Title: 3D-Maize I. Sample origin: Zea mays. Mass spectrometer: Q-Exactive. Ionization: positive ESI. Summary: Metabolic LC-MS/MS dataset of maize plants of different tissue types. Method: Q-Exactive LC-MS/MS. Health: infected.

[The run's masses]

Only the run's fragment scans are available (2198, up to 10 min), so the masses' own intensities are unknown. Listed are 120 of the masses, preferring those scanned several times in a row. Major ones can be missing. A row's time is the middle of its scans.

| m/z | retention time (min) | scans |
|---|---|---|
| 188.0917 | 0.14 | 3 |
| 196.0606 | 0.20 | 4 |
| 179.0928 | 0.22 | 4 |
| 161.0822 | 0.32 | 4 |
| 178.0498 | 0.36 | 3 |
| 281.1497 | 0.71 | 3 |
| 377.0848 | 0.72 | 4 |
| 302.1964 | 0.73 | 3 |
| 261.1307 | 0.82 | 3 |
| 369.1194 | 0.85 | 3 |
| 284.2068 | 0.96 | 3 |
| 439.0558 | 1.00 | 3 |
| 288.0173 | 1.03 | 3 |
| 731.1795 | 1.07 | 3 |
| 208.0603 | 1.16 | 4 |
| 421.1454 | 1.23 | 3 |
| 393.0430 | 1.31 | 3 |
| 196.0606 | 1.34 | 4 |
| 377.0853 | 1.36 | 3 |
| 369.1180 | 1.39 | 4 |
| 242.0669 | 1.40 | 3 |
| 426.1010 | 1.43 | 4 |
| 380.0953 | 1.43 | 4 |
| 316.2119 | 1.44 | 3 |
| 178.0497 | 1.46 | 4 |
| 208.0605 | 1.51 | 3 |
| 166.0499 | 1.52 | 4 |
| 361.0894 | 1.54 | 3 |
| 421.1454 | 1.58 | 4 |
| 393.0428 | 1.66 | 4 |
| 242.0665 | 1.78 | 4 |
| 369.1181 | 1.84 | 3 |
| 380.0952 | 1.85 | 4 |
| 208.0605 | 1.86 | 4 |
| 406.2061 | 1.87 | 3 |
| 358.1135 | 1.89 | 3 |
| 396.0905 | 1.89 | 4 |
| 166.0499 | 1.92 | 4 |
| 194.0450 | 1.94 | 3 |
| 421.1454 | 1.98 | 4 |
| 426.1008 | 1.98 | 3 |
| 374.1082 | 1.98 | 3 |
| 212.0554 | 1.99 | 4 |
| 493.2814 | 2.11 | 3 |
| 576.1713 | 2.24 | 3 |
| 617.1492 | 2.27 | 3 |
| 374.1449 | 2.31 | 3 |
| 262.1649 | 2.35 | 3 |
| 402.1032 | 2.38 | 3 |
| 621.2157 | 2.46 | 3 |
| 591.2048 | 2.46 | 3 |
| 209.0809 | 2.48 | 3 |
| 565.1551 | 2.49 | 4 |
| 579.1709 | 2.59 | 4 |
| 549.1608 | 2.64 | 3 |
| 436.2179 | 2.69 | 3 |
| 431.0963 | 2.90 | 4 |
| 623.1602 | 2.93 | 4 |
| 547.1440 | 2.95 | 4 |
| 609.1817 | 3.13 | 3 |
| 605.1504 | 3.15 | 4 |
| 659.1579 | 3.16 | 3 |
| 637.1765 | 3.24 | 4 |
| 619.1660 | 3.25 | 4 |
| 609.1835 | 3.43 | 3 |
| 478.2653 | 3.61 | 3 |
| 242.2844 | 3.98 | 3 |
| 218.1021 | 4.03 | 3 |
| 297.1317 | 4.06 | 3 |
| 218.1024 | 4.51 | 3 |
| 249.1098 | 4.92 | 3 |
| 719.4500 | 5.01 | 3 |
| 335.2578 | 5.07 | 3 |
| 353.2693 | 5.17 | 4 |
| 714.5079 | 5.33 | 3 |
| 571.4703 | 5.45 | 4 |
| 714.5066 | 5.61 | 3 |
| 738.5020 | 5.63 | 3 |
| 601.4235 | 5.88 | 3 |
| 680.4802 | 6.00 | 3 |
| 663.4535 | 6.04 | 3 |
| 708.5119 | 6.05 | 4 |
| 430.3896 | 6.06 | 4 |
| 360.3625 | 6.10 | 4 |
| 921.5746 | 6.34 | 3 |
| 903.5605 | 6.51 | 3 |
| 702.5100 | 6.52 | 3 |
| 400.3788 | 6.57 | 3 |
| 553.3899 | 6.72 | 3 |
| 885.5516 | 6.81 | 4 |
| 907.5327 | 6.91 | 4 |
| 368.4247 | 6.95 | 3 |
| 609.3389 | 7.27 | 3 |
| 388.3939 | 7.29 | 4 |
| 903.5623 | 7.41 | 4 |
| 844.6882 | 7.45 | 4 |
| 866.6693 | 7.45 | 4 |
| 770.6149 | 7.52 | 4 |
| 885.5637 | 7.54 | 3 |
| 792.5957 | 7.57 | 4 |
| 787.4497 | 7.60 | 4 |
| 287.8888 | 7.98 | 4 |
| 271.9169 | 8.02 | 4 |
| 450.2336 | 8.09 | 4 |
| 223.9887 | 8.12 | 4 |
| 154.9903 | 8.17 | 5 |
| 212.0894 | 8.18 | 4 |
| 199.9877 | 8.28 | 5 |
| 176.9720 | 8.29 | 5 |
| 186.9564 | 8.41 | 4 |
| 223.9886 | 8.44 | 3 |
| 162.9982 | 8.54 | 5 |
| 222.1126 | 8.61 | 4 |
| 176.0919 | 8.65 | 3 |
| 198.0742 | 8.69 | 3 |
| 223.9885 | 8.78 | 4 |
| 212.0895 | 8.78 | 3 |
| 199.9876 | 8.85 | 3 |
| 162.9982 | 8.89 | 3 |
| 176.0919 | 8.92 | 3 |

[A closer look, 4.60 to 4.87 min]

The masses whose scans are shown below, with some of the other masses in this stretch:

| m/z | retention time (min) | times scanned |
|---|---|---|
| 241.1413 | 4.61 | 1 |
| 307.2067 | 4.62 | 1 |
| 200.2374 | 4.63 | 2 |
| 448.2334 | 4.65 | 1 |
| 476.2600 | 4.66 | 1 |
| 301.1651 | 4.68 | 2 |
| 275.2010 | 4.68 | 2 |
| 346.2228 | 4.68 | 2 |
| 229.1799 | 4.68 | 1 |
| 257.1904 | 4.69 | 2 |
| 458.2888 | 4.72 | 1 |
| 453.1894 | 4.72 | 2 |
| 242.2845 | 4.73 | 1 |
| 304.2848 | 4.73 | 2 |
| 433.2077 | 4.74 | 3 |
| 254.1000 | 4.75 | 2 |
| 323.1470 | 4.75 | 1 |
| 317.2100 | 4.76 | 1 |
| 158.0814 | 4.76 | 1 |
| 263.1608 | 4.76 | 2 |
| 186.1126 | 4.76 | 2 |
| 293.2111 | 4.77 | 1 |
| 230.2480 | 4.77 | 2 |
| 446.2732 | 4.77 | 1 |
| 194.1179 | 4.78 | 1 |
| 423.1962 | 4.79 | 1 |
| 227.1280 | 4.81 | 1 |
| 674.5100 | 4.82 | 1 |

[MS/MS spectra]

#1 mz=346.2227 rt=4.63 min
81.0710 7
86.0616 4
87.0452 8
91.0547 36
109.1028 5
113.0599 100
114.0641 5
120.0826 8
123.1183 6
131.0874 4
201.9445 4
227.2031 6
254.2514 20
C17H32NO6+; most likely C17H28O6 as [M+NH4]+. No structure assigned.
Peak formulas, by exact mass: 113.0599 = C6H9O2+; 91.0547 = C7H7+; 87.0452 = C4H7O2+; 81.0710 = C6H9+
Possible structures for C17H28O6 [M+NH4]+ (probability): C=C(C)C(=O)OCCOCCCCCOCCOC(=O)C(=C)C (in silico): 0.08; C=C(C)C(=O)OCCOCC(C)(C)COCCOC(=O)C(=C)C: 0.03; none of these: 0.89

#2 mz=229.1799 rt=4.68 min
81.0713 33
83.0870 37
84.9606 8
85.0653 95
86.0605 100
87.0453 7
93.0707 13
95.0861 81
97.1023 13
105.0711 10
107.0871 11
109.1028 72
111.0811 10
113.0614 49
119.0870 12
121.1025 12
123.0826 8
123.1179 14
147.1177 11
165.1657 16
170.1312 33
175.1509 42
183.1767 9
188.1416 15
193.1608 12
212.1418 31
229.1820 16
C13H25O3+; most likely C13H24O3 as [M+H]+. No structure assigned.

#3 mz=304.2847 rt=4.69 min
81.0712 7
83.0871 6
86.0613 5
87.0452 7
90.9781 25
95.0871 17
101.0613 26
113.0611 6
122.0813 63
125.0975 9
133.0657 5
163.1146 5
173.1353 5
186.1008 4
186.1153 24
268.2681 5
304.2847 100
Ion formula probably C17H38NO3+. A better scan would help confirm this.

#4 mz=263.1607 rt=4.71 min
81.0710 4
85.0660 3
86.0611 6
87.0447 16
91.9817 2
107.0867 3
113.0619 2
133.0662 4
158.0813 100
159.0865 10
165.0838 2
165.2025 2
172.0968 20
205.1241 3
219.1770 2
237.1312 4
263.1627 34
Ion formula probably C11H23N2O5+. This ion alone may not settle the call.
Peak formulas, by exact mass: 263.1627 = precursor; 172.0968 = C8H14NO3+ (loss of C3H9NO2); 158.0813 = C7H12NO3+; 87.0447 = C4H7O2+; 86.0611 = C4H8NO+

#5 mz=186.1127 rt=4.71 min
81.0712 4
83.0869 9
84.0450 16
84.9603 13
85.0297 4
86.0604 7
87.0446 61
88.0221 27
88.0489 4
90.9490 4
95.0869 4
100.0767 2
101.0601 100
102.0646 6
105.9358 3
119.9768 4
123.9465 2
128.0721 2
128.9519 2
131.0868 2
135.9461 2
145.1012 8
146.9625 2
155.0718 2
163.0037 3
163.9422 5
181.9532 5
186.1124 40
Ion formula probably C9H16NO3+.
Peak formulas, by exact mass: 186.1124 = precursor; 101.0601 = C5H9O2+ (loss of C4H7NO); 87.0446 = C4H7O2+ (loss of C5H9NO); 86.0604 = C4H8NO+; 84.0450 = C4H6NO+

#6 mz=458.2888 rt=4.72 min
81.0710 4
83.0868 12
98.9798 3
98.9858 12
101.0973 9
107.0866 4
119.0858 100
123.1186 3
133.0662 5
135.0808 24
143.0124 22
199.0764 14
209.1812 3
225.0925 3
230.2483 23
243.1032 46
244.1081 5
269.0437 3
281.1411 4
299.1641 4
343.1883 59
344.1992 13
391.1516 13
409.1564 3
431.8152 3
Fragments with one fitting formula: 135.0808 C9H11O+, 119.0858 C9H11+.

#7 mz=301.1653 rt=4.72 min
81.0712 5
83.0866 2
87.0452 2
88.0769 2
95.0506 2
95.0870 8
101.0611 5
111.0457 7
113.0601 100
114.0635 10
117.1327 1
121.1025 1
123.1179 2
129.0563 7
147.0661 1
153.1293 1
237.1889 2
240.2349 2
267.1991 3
Ion formula probably C15H25O6+. This ion alone may not settle the call.
Peak formulas, by exact mass: 113.0601 = C6H9O2+

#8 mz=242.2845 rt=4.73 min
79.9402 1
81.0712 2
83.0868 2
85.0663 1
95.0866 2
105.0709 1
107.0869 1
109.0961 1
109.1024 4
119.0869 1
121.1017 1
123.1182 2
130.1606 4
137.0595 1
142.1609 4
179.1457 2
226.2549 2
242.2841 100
Ion formula probably C16H36N+.

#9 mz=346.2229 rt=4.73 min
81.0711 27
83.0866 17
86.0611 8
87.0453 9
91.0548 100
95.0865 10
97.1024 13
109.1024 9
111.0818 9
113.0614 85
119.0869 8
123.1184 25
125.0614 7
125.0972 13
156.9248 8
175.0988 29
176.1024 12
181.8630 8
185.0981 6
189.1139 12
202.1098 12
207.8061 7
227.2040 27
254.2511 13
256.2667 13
Ion formula probably C17H32NO6+.

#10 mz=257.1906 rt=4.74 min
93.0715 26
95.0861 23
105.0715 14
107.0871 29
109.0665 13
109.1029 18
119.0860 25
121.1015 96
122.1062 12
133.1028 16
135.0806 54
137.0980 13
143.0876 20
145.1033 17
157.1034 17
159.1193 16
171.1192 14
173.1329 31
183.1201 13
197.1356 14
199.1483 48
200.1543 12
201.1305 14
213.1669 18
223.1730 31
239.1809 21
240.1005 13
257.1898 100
Ion formula probably C18H25O+. A better scan would help confirm this.

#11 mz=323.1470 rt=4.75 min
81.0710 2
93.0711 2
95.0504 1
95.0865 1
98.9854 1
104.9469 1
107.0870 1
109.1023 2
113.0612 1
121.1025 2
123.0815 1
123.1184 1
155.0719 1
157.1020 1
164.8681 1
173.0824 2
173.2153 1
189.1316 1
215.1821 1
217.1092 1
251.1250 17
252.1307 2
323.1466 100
C15H24NaO6+; most likely C15H24O6 as [M+Na]+. No structure assigned. A better scan would help confirm this.
Peak formulas, by exact mass: 323.1466 = precursor; 251.1250 = C12H20NaO4+ (loss of C3H4O2); 157.1020 = C12H13+; 123.0815 = C8H11O+; 109.1023 = C8H13+; 95.0865 = C7H11+; 93.0711 = C7H9+; 81.0710 = C6H9+

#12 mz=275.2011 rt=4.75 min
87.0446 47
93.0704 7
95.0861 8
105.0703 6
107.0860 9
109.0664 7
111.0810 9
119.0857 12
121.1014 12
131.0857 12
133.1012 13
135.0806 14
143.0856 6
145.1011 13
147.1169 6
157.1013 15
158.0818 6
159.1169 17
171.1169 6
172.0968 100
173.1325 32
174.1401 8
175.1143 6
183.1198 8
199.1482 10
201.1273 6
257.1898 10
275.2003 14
C18H27O2+; most likely C18H26O2 as [M+H]+. No structure assigned.
Peak formulas, by exact mass: 275.2003 = precursor; 257.1898 = C18H25O+ (loss of H2O); 201.1273 = C14H17O+ (loss of C4H10O); 199.1482 = C15H19+ (loss of C3H8O2); 173.1325 = C13H17+; 171.1169 = C13H15+; 159.1169 = C12H15+; 157.1013 = C12H13+; 147.1169 = C11H15+; 145.1011 = C11H13+; 143.0856 = C11H11+; 135.0806 = C9H11O+; 133.1012 = C10H13+; 131.0857 = C10H11+; 121.1014 = C9H13+; 119.0857 = C9H11+; 111.0810 = C7H11O+; 107.0860 = C8H11+; 105.0703 = C8H9+; 95.0861 = C7H11+; 93.0704 = C7H9+; 87.0446 = C4H7O2+

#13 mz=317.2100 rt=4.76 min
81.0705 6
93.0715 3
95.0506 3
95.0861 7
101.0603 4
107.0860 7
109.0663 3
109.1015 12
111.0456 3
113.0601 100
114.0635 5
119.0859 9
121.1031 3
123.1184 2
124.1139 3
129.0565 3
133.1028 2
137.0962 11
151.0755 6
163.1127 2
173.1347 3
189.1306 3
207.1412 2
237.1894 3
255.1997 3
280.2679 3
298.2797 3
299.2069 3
Ion formula probably C20H29O3+.
Peak formulas, by exact mass: 151.0755 = C9H11O2+; 137.0962 = C9H13O+; 119.0859 = C9H11+; 113.0601 = C6H9O2+; 109.1015 = C8H13+; 107.0860 = C8H11+; 95.0861 = C7H11+; 81.0705 = C6H9+

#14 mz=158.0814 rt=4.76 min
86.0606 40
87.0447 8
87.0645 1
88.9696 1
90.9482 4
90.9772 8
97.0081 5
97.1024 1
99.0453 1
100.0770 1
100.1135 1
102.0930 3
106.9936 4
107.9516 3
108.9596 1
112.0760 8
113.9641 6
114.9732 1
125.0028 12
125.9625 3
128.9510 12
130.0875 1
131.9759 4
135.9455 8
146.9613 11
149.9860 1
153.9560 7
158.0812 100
Reads as inorganic or metal-containing ion. A better scan would help confirm this.

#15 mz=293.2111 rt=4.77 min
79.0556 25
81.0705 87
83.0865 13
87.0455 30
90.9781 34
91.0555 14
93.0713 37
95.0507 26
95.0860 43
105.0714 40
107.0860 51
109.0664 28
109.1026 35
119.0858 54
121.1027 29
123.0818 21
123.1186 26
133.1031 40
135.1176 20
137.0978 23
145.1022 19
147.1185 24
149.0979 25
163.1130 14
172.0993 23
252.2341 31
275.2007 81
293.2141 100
Ranked ion formulas (unconfirmed): C18H29O3+, score 0.88. Assuming C18H29O3+: peaks explained: 275.2007 C18H27O2+, 163.1130 C11H15O+, 145.1022 C11H13+, 135.1176 C10H15+, 119.0858 C9H11+, 107.0860 C8H11+, 95.0860 C7H11+, 83.0865 C6H11+, 81.0705 C6H9+. Precursor loses H2O to 275.2007.

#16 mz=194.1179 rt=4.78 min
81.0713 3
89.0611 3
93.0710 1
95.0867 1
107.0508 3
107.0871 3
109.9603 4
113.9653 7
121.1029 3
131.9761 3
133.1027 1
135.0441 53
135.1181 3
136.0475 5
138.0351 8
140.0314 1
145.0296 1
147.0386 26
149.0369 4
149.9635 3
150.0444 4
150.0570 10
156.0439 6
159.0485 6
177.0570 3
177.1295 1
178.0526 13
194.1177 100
Ion formula probably C11H16NO2+.

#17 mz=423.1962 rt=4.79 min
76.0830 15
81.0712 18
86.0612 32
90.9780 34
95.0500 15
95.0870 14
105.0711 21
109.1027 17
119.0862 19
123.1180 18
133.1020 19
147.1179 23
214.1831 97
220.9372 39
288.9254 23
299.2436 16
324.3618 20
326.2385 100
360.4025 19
Fragments with one fitting formula: 133.1020 C10H13+, 119.0862 C9H11+, 95.0500 C6H7O+.

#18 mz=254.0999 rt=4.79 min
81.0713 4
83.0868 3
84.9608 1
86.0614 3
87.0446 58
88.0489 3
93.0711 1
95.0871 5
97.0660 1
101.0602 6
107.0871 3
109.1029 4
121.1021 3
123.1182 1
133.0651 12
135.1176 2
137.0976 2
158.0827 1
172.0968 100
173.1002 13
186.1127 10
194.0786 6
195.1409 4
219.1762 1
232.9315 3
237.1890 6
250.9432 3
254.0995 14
Tentatively 2-[acetyl(2-acetyloxyethyl)amino]ethyl acetate, CC(=O)OCCN(CCOC(C)=O)C(C)=O (C10H17NO5, [M+Na]+).
Peak formulas, by exact mass: 254.0995 = precursor; 194.0786 = C8H13NNaO3+ (loss of C2H4O2); 186.1127 = C9H16NO3+ (loss of CHNaO2); 172.0968 = C8H14NO3+ (loss of C2H3NaO2); 133.0651 = C9H9O+; 101.0602 = C5H9O2+; 87.0446 = C4H7O2+
Possible structures for C10H17NO5 [M+Na]+ (probability): 2-[acetyl(2-acetyloxyethyl)amino]ethyl acetate, CC(=O)OCCN(CCOC(C)=O)C(C)=O: 0.62; none of these: 0.38

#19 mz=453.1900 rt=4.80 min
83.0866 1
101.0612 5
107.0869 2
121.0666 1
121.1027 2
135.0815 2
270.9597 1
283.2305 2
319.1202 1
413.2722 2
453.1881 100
Ion formula probably C24H30NaO7+. A better scan would help confirm this.

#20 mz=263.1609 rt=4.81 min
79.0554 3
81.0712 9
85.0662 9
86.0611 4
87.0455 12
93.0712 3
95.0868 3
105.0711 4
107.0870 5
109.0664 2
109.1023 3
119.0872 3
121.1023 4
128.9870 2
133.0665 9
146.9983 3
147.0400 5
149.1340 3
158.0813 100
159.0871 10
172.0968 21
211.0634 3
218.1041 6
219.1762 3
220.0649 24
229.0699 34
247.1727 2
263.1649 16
Ion formula probably C11H23N2O5+. A better scan would help confirm this.
Peak formulas, by exact mass: 172.0968 = C8H14NO3+ (loss of C3H9NO2); 158.0813 = C7H12NO3+; 147.0400 = C4H7N2O4+; 121.1023 = C9H13+

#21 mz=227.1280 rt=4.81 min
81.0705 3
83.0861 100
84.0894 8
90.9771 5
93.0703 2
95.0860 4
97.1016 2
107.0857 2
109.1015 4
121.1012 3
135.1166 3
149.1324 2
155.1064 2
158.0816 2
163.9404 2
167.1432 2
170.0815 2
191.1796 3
[M+H]+ of C12H18O4; a weak lead is 1,6-Bis(acryloyloxy)hexane, C=CC(=O)OCCCCCCOC(=O)C=C or something close to it.
Peak formulas, by exact mass: 109.1015 = C8H13+; 95.0860 = C7H11+; 83.0861 = C6H11+
Possible structures for C12H18O4 [M+H]+ (probability): 1,6-Bis(acryloyloxy)hexane, C=CC(=O)OCCCCCCOC(=O)C=C: 0.47; (3-methyl-5-prop-2-enoyloxypentyl) prop-2-enoate, C=CC(=O)OCCC(C)CCOC(=O)C=C: 0.08; 5-prop-2-enoyloxyhexyl prop-2-enoate, C=CC(=O)OCCCCC(C)OC(=O)C=C: 0.04; 2-prop-2-enoyloxyhexyl prop-2-enoate, C=CC(=O)OCC(CCCC)OC(=O)C=C: 0.04; none of these: 0.37

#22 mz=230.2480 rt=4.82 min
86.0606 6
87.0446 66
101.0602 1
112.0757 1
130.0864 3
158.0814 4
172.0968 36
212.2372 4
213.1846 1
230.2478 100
Ion formula probably C14H32NO+. The call may need more than this one scan. Much of the strong signal is not assigned to this ion.

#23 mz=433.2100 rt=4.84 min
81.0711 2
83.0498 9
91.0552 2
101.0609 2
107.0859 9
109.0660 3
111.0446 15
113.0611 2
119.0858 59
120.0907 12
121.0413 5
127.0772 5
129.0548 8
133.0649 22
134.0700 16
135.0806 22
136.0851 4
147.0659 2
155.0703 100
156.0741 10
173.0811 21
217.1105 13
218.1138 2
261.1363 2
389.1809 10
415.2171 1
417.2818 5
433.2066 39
Fragments with one fitting formula: 135.0806 C9H11O+, 129.0548 C6H9O3+, 119.0858 C9H11+, 111.0446 C6H7O2+, 107.0859 C8H11+, 83.0498 C5H7O+.

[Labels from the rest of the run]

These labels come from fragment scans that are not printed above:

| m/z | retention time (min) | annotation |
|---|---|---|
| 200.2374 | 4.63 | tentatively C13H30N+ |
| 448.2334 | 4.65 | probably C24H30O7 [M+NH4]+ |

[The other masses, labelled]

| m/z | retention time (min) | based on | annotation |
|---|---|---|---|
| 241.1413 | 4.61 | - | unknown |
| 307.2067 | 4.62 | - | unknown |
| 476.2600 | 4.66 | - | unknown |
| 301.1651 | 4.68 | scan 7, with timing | probably [M+H]+ of the molecule that gives 323.1470 (C15H24O6) |
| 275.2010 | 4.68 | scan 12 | probably C18H26O2 [M+H]+ |
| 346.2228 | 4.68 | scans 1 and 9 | probably C17H28O6 [M+NH4]+ |
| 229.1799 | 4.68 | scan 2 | probably C13H24O3 [M+H]+ |
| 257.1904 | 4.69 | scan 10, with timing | probably [M+H-H2O]+ of the molecule that gives 275.2010 (C18H26O2) |
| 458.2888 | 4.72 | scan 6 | unknown |
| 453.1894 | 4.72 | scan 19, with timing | probably [M+Na]+ of the molecule that gives 448.2334 (C24H30O7) |
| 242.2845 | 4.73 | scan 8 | tentatively C16H36N+ |
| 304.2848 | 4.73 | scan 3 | tentatively C17H38NO3+ |
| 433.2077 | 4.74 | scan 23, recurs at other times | unknown (perhaps background, or a peak's tail) |
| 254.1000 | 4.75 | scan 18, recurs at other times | tentatively 2-[acetyl(2-acetyloxyethyl)amino]ethyl acetate, C10H17NO5 [M+Na]+, usually a lab contaminant (perhaps background, or a peak's tail) |
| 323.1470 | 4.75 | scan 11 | probably C15H24O6 [M+Na]+ |
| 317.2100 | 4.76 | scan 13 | tentatively C20H29O3+ |
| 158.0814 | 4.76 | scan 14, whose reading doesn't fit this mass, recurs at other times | unknown (perhaps background, or a peak's tail) |
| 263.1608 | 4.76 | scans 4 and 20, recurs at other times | tentatively C11H23N2O5+ (perhaps background, or a peak's tail) |
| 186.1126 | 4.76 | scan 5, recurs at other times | tentatively C9H16NO3+ (perhaps background, or a peak's tail) |
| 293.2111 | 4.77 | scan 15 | unknown |
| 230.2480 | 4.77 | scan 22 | tentatively C14H32NO+ (the spectrum may be mixed) |
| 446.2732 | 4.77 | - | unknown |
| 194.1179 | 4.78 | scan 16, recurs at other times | tentatively C11H16NO2+ (perhaps background, or a peak's tail) |
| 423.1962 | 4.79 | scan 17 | unknown |
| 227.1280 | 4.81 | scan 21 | tentatively 1,6-Bis(acryloyloxy)hexane or an isomer, C12H18O4 [M+H]+, usually a lab contaminant |
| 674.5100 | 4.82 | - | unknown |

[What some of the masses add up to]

- At 4.65 min, 2 masses probably come from one molecule, C24H30O7: 448.2334 [M+NH4]+ and 453.1894 [M+Na]+.
- At 4.68 min, 2 masses probably come from one molecule, C18H26O2: 275.2010 [M+H]+ and 257.1904 [M+H-H2O]+.
- At 4.75 min, 2 masses probably come from one molecule, C15H24O6: 323.1470 [M+Na]+ and 301.1651 [M+H]+.